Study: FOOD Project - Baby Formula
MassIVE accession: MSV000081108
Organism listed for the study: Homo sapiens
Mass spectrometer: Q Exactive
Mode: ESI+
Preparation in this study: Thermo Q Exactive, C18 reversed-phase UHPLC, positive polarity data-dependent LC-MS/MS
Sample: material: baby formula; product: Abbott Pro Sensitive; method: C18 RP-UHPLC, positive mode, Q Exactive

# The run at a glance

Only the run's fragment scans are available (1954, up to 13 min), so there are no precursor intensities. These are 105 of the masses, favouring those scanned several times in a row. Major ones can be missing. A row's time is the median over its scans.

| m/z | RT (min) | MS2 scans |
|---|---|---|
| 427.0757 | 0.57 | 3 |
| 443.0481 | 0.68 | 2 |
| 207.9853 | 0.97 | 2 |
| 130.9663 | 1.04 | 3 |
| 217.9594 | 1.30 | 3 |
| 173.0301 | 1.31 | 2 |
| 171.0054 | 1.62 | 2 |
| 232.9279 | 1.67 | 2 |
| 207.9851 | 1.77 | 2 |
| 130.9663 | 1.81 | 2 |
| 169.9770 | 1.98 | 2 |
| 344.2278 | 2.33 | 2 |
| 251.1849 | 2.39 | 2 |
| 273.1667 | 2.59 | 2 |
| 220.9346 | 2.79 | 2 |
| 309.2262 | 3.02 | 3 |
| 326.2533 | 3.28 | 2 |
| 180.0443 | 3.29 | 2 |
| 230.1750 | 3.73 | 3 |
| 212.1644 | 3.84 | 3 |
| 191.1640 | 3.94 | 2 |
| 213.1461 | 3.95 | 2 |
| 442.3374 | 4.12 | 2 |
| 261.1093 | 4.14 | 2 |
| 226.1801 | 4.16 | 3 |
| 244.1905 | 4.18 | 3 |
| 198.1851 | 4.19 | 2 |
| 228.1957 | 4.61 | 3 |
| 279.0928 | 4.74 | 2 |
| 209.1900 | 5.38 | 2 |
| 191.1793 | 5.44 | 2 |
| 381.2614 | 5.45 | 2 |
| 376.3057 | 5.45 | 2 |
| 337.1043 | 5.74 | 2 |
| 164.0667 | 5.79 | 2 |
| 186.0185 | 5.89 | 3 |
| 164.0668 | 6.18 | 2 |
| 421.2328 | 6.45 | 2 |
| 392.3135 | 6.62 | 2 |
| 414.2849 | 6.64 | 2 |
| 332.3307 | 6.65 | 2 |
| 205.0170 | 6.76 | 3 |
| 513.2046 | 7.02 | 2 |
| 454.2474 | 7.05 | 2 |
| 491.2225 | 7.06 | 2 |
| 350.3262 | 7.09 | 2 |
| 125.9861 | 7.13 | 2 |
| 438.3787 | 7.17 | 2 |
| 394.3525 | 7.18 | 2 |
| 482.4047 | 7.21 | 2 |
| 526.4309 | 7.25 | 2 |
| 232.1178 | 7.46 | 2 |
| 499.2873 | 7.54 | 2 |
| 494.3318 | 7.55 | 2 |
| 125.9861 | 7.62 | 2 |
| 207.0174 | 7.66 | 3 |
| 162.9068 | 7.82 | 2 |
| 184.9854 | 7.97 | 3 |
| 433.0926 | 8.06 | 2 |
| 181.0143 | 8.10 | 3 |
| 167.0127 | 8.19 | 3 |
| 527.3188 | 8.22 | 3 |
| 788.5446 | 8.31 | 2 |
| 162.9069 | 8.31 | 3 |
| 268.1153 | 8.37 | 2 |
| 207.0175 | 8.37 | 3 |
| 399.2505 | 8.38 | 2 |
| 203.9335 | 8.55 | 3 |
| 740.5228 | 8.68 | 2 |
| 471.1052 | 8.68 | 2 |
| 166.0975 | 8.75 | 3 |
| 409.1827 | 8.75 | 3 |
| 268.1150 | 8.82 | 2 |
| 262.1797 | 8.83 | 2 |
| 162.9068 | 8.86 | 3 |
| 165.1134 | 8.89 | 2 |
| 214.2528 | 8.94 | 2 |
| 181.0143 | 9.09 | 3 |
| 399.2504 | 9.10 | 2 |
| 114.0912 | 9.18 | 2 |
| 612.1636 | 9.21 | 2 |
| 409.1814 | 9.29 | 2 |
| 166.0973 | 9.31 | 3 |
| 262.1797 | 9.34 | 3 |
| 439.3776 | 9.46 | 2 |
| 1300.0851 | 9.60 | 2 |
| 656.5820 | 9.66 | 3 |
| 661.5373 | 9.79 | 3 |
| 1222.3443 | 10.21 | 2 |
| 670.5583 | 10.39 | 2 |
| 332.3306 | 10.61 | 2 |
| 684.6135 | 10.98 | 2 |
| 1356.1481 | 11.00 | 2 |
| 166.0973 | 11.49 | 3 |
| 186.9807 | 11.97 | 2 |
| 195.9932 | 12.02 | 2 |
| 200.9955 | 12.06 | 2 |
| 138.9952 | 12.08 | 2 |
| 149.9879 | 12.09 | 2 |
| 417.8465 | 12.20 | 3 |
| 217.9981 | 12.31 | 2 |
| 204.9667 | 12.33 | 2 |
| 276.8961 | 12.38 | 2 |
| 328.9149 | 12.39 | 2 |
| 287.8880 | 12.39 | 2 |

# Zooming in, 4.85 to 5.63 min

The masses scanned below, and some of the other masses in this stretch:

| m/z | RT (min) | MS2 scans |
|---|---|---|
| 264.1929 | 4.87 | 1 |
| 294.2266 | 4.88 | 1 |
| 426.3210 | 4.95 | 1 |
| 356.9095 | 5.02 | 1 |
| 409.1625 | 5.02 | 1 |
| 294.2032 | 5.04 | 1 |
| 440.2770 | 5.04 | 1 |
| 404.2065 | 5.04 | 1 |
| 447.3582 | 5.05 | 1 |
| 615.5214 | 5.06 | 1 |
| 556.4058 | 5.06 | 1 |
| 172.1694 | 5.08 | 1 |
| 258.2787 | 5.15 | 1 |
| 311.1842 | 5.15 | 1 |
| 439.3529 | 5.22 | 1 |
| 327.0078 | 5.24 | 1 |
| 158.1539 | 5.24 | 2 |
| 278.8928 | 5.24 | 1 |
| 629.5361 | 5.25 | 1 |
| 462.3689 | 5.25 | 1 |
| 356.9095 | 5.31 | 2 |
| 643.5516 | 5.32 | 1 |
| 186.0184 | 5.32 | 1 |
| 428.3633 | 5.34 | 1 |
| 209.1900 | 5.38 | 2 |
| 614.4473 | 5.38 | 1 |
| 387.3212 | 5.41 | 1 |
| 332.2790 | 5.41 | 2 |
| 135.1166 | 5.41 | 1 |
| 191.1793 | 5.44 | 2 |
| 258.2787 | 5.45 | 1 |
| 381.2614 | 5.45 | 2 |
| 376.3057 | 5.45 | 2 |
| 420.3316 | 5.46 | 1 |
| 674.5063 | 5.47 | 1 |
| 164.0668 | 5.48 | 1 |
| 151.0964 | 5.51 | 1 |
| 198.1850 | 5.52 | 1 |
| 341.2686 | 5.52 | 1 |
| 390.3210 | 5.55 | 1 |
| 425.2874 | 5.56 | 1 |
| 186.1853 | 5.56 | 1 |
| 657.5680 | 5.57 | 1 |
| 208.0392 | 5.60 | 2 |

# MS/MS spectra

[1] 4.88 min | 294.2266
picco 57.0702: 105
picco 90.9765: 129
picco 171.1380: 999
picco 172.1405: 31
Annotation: Ion formula C14H32NO5+; adduct and structure open. Much of the strong signal is not assigned to this ion.

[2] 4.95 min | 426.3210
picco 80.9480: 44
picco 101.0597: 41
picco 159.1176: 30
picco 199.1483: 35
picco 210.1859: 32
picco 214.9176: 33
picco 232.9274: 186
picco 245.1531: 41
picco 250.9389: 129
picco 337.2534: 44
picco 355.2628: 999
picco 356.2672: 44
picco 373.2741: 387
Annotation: [M+NH4]+ of C24H40O5; best candidate, uncertain: cholic acid, CC(CCC(=O)O)C1CCC2C3C(O)CC4CC(O)CCC4(C)C3CC(O)C12C. Class: Steroids and steroid derivatives.
Structure candidates for C24H40O5 [M+NH4]+, most likely first: cholic acid, CC(CCC(=O)O)C1CCC2C3C(O)CC4CC(O)CCC4(C)C3CC(O)C12C (62%); avicholic acid, CC(CCC(=O)O)C1C(O)CC2C3C(O)CC4CC(O)CCC4(C)C3CCC21C (4%); something else (34%)
Peaks: 101.0597 = C5H9O2+; 337.2534 = C24H33O+; 355.2628 = C24H35O2+; 373.2741 = C24H37O3+ (loss of 2 H2O + NH3)

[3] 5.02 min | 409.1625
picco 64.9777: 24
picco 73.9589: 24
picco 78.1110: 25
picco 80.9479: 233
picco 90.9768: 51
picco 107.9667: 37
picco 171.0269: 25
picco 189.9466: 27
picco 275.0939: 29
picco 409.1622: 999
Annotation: Ion formula C22H26NaO6+; adduct and structure open. Another ion of the same compound would help confirm this.

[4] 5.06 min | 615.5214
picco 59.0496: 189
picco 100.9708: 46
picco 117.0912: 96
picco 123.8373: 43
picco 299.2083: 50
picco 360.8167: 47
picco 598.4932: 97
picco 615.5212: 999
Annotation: Neutral losses: NH3 to 598.4932. Candidate ion formulas, none certain: C37H67N4O3+ 0.50; C35H72N2O4P+ 0.24. Under C37H67N4O3+: fragments: 598.4932 C37H64N3O3+, 299.2083 C14H27N4O3+, 117.0912 C6H13O2+, 59.0496 C3H7O+.

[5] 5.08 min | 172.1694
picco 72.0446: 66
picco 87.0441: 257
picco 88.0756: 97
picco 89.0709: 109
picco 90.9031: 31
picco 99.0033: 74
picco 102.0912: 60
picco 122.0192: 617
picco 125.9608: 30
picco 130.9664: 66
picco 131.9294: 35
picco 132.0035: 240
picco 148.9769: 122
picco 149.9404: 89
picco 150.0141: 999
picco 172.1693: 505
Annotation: Best ion formula, uncertain: C10H22NO+. This spectrum alone may not be enough to confirm it. Much of the strong signal is not assigned to this ion.

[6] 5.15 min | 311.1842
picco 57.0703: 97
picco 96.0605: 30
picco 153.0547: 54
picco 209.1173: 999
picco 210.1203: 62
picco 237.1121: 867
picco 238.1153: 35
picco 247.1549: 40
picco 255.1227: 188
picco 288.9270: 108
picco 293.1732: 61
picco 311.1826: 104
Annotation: Likely formula C17H26O5 ([M+H]+, ion C17H27O5+).
Peaks: 57.0703 = C4H9+; 153.0547 = C8H9O3+ (loss of C9H18O2); 209.1173 = C12H17O3+ (loss of C5H10O2); 237.1121 = C13H17O4+ (loss of C4H10O); 255.1227 = C13H19O5+ (loss of C4H8); 311.1826 = C17H27O5+ precursor

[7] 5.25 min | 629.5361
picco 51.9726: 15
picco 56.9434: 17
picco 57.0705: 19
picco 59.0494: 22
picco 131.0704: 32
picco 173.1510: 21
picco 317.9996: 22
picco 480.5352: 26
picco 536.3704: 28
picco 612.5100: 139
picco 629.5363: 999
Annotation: Neutral losses: NH3 to 612.5100. Candidate ion formulas, none certain: C38H69N4O3+ 0.76; C36H74N2O4P+ 0.19. Under C38H69N4O3+: fragment formulas: 612.5100 C38H66N3O3+, 131.0704 C6H11O3+, 59.0494 C3H7O+, 57.0705 C4H9+.

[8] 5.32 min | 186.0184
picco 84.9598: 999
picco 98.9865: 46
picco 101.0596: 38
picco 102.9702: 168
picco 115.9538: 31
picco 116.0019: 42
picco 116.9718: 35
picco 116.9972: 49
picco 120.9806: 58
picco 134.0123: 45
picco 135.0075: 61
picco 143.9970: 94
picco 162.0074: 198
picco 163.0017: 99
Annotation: Probably not a sample metabolite as such: calcium adduct ion, CaC4H8N3O3+.

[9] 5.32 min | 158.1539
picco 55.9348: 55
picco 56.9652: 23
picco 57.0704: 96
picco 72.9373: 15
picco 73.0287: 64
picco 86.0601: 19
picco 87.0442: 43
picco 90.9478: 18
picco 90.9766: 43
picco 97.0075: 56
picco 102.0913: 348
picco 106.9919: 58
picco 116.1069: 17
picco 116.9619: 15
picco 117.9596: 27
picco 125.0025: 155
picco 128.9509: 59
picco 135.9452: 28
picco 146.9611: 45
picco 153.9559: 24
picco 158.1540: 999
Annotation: Likely formula C9H19NO ([M+H]+, ion C9H20NO+).

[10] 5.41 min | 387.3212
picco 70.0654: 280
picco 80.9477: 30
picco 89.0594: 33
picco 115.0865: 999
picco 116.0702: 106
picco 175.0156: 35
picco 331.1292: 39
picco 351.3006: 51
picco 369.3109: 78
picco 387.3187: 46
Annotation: [M+H]+ of C21H42N2O4; a weak lead is 3-hydroxyhexadecanoyl ornithine, CCCCCCCCCCCCCC(O)CC(=O)NC(CCCN)C(=O)O or something close to it. Class: Carboxylic acids and derivatives.
Peaks: 70.0654 = C4H8N+; 115.0865 = C5H11N2O+; 116.0702 = C5H10NO2+; 351.3006 = C21H39N2O2+ (loss of 2 H2O); 369.3109 = C21H41N2O3+ (loss of H2O); 387.3187 = C21H43N2O4+ precursor

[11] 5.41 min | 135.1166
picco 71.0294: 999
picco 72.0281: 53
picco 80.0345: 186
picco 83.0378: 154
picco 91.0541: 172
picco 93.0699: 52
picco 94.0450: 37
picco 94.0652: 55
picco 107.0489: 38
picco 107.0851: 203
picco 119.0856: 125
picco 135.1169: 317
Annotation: Ion formula C10H15+; adduct and structure open.

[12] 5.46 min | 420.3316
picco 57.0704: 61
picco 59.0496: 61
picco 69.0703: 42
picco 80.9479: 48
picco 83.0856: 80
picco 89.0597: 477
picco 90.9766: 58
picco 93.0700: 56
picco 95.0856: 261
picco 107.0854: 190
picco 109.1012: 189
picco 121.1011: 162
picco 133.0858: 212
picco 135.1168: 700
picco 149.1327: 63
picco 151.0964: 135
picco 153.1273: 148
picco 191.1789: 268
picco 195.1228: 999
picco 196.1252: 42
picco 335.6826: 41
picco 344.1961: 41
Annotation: Likely formula C22H42O6 ([M+NH4]+, ion C22H46NO6+).
Peaks: 57.0704 = C4H9+; 59.0496 = C3H7O+; 69.0703 = C5H9+; 83.0856 = C6H11+; 93.0700 = C7H9+; 95.0856 = C7H11+; 107.0854 = C8H11+; 109.1012 = C8H13+; 121.1011 = C9H13+; 135.1168 = C10H15+; 149.1327 = C11H17+; 151.0964 = C6H15O4+; 153.1273 = C10H17O+; 191.1789 = C14H23+; 195.1228 = C8H19O5+

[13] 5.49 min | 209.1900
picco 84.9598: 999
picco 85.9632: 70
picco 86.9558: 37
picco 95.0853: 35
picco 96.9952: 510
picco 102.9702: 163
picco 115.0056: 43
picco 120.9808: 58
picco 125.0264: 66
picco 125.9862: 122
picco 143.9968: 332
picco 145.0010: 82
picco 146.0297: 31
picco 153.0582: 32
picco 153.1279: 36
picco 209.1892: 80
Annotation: Best ion formula, uncertain: C14H25O+. Another ion of the same compound would help confirm this. Much of the strong signal is not assigned to this ion.

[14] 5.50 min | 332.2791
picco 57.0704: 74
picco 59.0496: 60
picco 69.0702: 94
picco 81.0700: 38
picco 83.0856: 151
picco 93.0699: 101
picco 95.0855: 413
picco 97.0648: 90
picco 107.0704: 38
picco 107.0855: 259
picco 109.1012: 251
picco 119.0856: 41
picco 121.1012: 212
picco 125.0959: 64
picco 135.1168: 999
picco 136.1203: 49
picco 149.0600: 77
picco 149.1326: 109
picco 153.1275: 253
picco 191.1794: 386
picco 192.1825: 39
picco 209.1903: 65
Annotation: Likely formula C18H34O4 ([M+NH4]+, ion C18H38NO4+).
Structure candidates for C18H34O4 [M+NH4]+, most likely first: CC(C)CC(C)(C#CC(C)(CC(C)C)OCCO)OCCO (29%); something else (71%)
Peaks: 57.0704 = C4H9+; 59.0496 = C3H7O+; 69.0702 = C5H9+; 83.0856 = C6H11+; 93.0699 = C7H9+; 95.0855 = C7H11+; 97.0648 = C6H9O+; 107.0855 = C8H11+; 109.1012 = C8H13+; 119.0856 = C9H11+; 121.1012 = C9H13+; 125.0959 = C8H13O+; 135.1168 = C10H15+; 149.1326 = C11H17+; 153.1275 = C10H17O+

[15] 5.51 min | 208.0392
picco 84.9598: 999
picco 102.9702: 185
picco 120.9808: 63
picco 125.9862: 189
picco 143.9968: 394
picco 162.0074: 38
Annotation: Probably not a sample metabolite as such: calcium adduct ion, CaC7H10N3O2+.

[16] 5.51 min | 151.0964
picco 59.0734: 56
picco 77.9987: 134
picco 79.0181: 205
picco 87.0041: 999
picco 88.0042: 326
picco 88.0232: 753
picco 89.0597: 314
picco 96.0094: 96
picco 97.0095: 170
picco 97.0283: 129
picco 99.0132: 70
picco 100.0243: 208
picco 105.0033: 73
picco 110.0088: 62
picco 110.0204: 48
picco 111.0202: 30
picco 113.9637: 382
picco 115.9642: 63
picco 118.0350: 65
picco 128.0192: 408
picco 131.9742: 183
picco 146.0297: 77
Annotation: Ion formula C6H15O4+; adduct and structure open. Much of the strong signal is not assigned to this ion.

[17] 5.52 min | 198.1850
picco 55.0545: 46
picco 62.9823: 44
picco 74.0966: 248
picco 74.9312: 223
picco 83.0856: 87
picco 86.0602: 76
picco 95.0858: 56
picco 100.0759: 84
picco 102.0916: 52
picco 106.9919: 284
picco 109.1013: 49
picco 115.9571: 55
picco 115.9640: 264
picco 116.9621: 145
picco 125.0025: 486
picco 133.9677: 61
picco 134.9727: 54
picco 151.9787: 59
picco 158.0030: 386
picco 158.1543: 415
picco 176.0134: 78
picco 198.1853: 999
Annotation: Best ion formula, uncertain: C12H24NO+. This spectrum alone may not be enough to confirm it. Much of the strong signal is not assigned to this ion.

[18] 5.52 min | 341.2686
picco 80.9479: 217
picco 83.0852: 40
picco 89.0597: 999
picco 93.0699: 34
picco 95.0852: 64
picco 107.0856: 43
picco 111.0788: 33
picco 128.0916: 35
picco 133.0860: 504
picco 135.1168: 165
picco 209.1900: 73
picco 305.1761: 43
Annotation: Likely formula C20H36O4 ([M+H]+, ion C20H37O4+).
Peaks: 95.0852 = C7H11+; 107.0856 = C8H11+; 135.1168 = C10H15+; 209.1900 = C14H25O+ (loss of C6H12O3)

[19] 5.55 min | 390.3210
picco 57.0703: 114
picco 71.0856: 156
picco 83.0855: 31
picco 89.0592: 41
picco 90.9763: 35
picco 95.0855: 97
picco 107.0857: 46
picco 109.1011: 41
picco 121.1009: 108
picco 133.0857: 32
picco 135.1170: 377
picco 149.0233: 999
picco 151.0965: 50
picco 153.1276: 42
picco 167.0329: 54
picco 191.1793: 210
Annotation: Likely formula C21H40O5 ([M+NH4]+, ion C21H44NO5+).

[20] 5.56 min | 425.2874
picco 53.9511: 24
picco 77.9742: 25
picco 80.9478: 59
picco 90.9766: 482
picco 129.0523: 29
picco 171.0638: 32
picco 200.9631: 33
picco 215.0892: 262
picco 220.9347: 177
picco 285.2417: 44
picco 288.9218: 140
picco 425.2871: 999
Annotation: Best ion formula, uncertain: C22H42NaO6+. Another ion of the same compound would help confirm this.

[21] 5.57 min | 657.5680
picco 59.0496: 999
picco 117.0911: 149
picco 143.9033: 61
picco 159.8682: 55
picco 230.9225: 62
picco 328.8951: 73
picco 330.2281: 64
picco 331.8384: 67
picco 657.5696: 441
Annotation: By mass alone: 117.0911 C6H13O2+, 59.0496 C3H7O+. Candidate ion formulas, none certain: C39H77O7+ 0.21.

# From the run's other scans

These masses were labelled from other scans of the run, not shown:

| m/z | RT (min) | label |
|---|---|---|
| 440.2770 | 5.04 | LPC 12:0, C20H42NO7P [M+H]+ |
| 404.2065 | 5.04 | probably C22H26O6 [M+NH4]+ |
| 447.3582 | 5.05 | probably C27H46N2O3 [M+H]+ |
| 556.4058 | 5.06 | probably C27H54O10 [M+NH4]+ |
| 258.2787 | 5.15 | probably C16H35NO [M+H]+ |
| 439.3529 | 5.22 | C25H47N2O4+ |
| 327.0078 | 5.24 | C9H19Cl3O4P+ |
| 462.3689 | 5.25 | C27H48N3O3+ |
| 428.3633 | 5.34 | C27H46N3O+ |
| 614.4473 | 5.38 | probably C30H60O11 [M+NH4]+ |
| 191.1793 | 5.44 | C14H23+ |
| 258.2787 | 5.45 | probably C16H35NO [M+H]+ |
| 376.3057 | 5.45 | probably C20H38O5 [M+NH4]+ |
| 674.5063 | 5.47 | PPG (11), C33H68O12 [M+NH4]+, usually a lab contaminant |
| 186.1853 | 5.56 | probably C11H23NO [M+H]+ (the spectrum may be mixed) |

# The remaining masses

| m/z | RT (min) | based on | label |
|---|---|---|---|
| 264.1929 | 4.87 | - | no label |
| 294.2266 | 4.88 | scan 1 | probably C14H32NO5+ (the spectrum may be mixed) |
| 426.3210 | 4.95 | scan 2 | tentatively cholic acid, C24H40O5 [M+NH4]+ |
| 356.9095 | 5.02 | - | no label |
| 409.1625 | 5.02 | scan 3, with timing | probably [M+Na]+ of the molecule that gives 404.2065 (C22H26O6) |
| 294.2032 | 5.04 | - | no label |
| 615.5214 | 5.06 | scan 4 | no label |
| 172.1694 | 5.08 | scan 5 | tentatively C10H22NO+ (the spectrum may be mixed) |
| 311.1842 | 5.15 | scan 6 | probably C17H26O5 [M+H]+ |
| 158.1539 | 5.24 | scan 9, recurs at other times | probably C9H19NO [M+H]+ (perhaps background, or a peak's tail) |
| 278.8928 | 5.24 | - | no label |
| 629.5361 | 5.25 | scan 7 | no label |
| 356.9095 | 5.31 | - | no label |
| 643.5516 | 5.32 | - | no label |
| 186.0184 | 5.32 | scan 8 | probably a calcium adduct ion |
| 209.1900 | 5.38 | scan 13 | tentatively C14H25O+ (the spectrum may be mixed) |
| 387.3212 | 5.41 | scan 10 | tentatively 3-hydroxyhexadecanoyl ornithine or an isomer, C21H42N2O4 [M+H]+ |
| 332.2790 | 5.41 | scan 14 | probably C18H34O4 [M+NH4]+ |
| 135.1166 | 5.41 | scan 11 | probably C10H15+ |
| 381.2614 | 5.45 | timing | probably [M+Na]+ of the molecule that gives 376.3057 (C20H38O5) |
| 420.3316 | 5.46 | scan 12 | probably C22H42O6 [M+NH4]+ |
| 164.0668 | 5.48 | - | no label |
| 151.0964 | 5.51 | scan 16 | probably C6H15O4+ (the spectrum may be mixed) |
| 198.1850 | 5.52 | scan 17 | tentatively C12H24NO+ (the spectrum may be mixed) |
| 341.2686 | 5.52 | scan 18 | probably C20H36O4 [M+H]+ |
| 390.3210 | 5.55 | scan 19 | probably C21H40O5 [M+NH4]+ |
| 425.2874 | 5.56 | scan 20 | tentatively C22H42NaO6+ |
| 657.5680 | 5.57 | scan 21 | no label |
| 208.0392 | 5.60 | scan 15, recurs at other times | probably a calcium adduct ion (perhaps background, or a peak's tail) |

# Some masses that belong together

- At 5.04 min, 2 masses probably come from one molecule, C22H26O6: 404.2065 [M+NH4]+ and 409.1625 [M+Na]+.
- At 5.45 min, 2 masses probably come from one molecule, C20H38O5: 376.3057 [M+NH4]+ and 381.2614 [M+Na]+.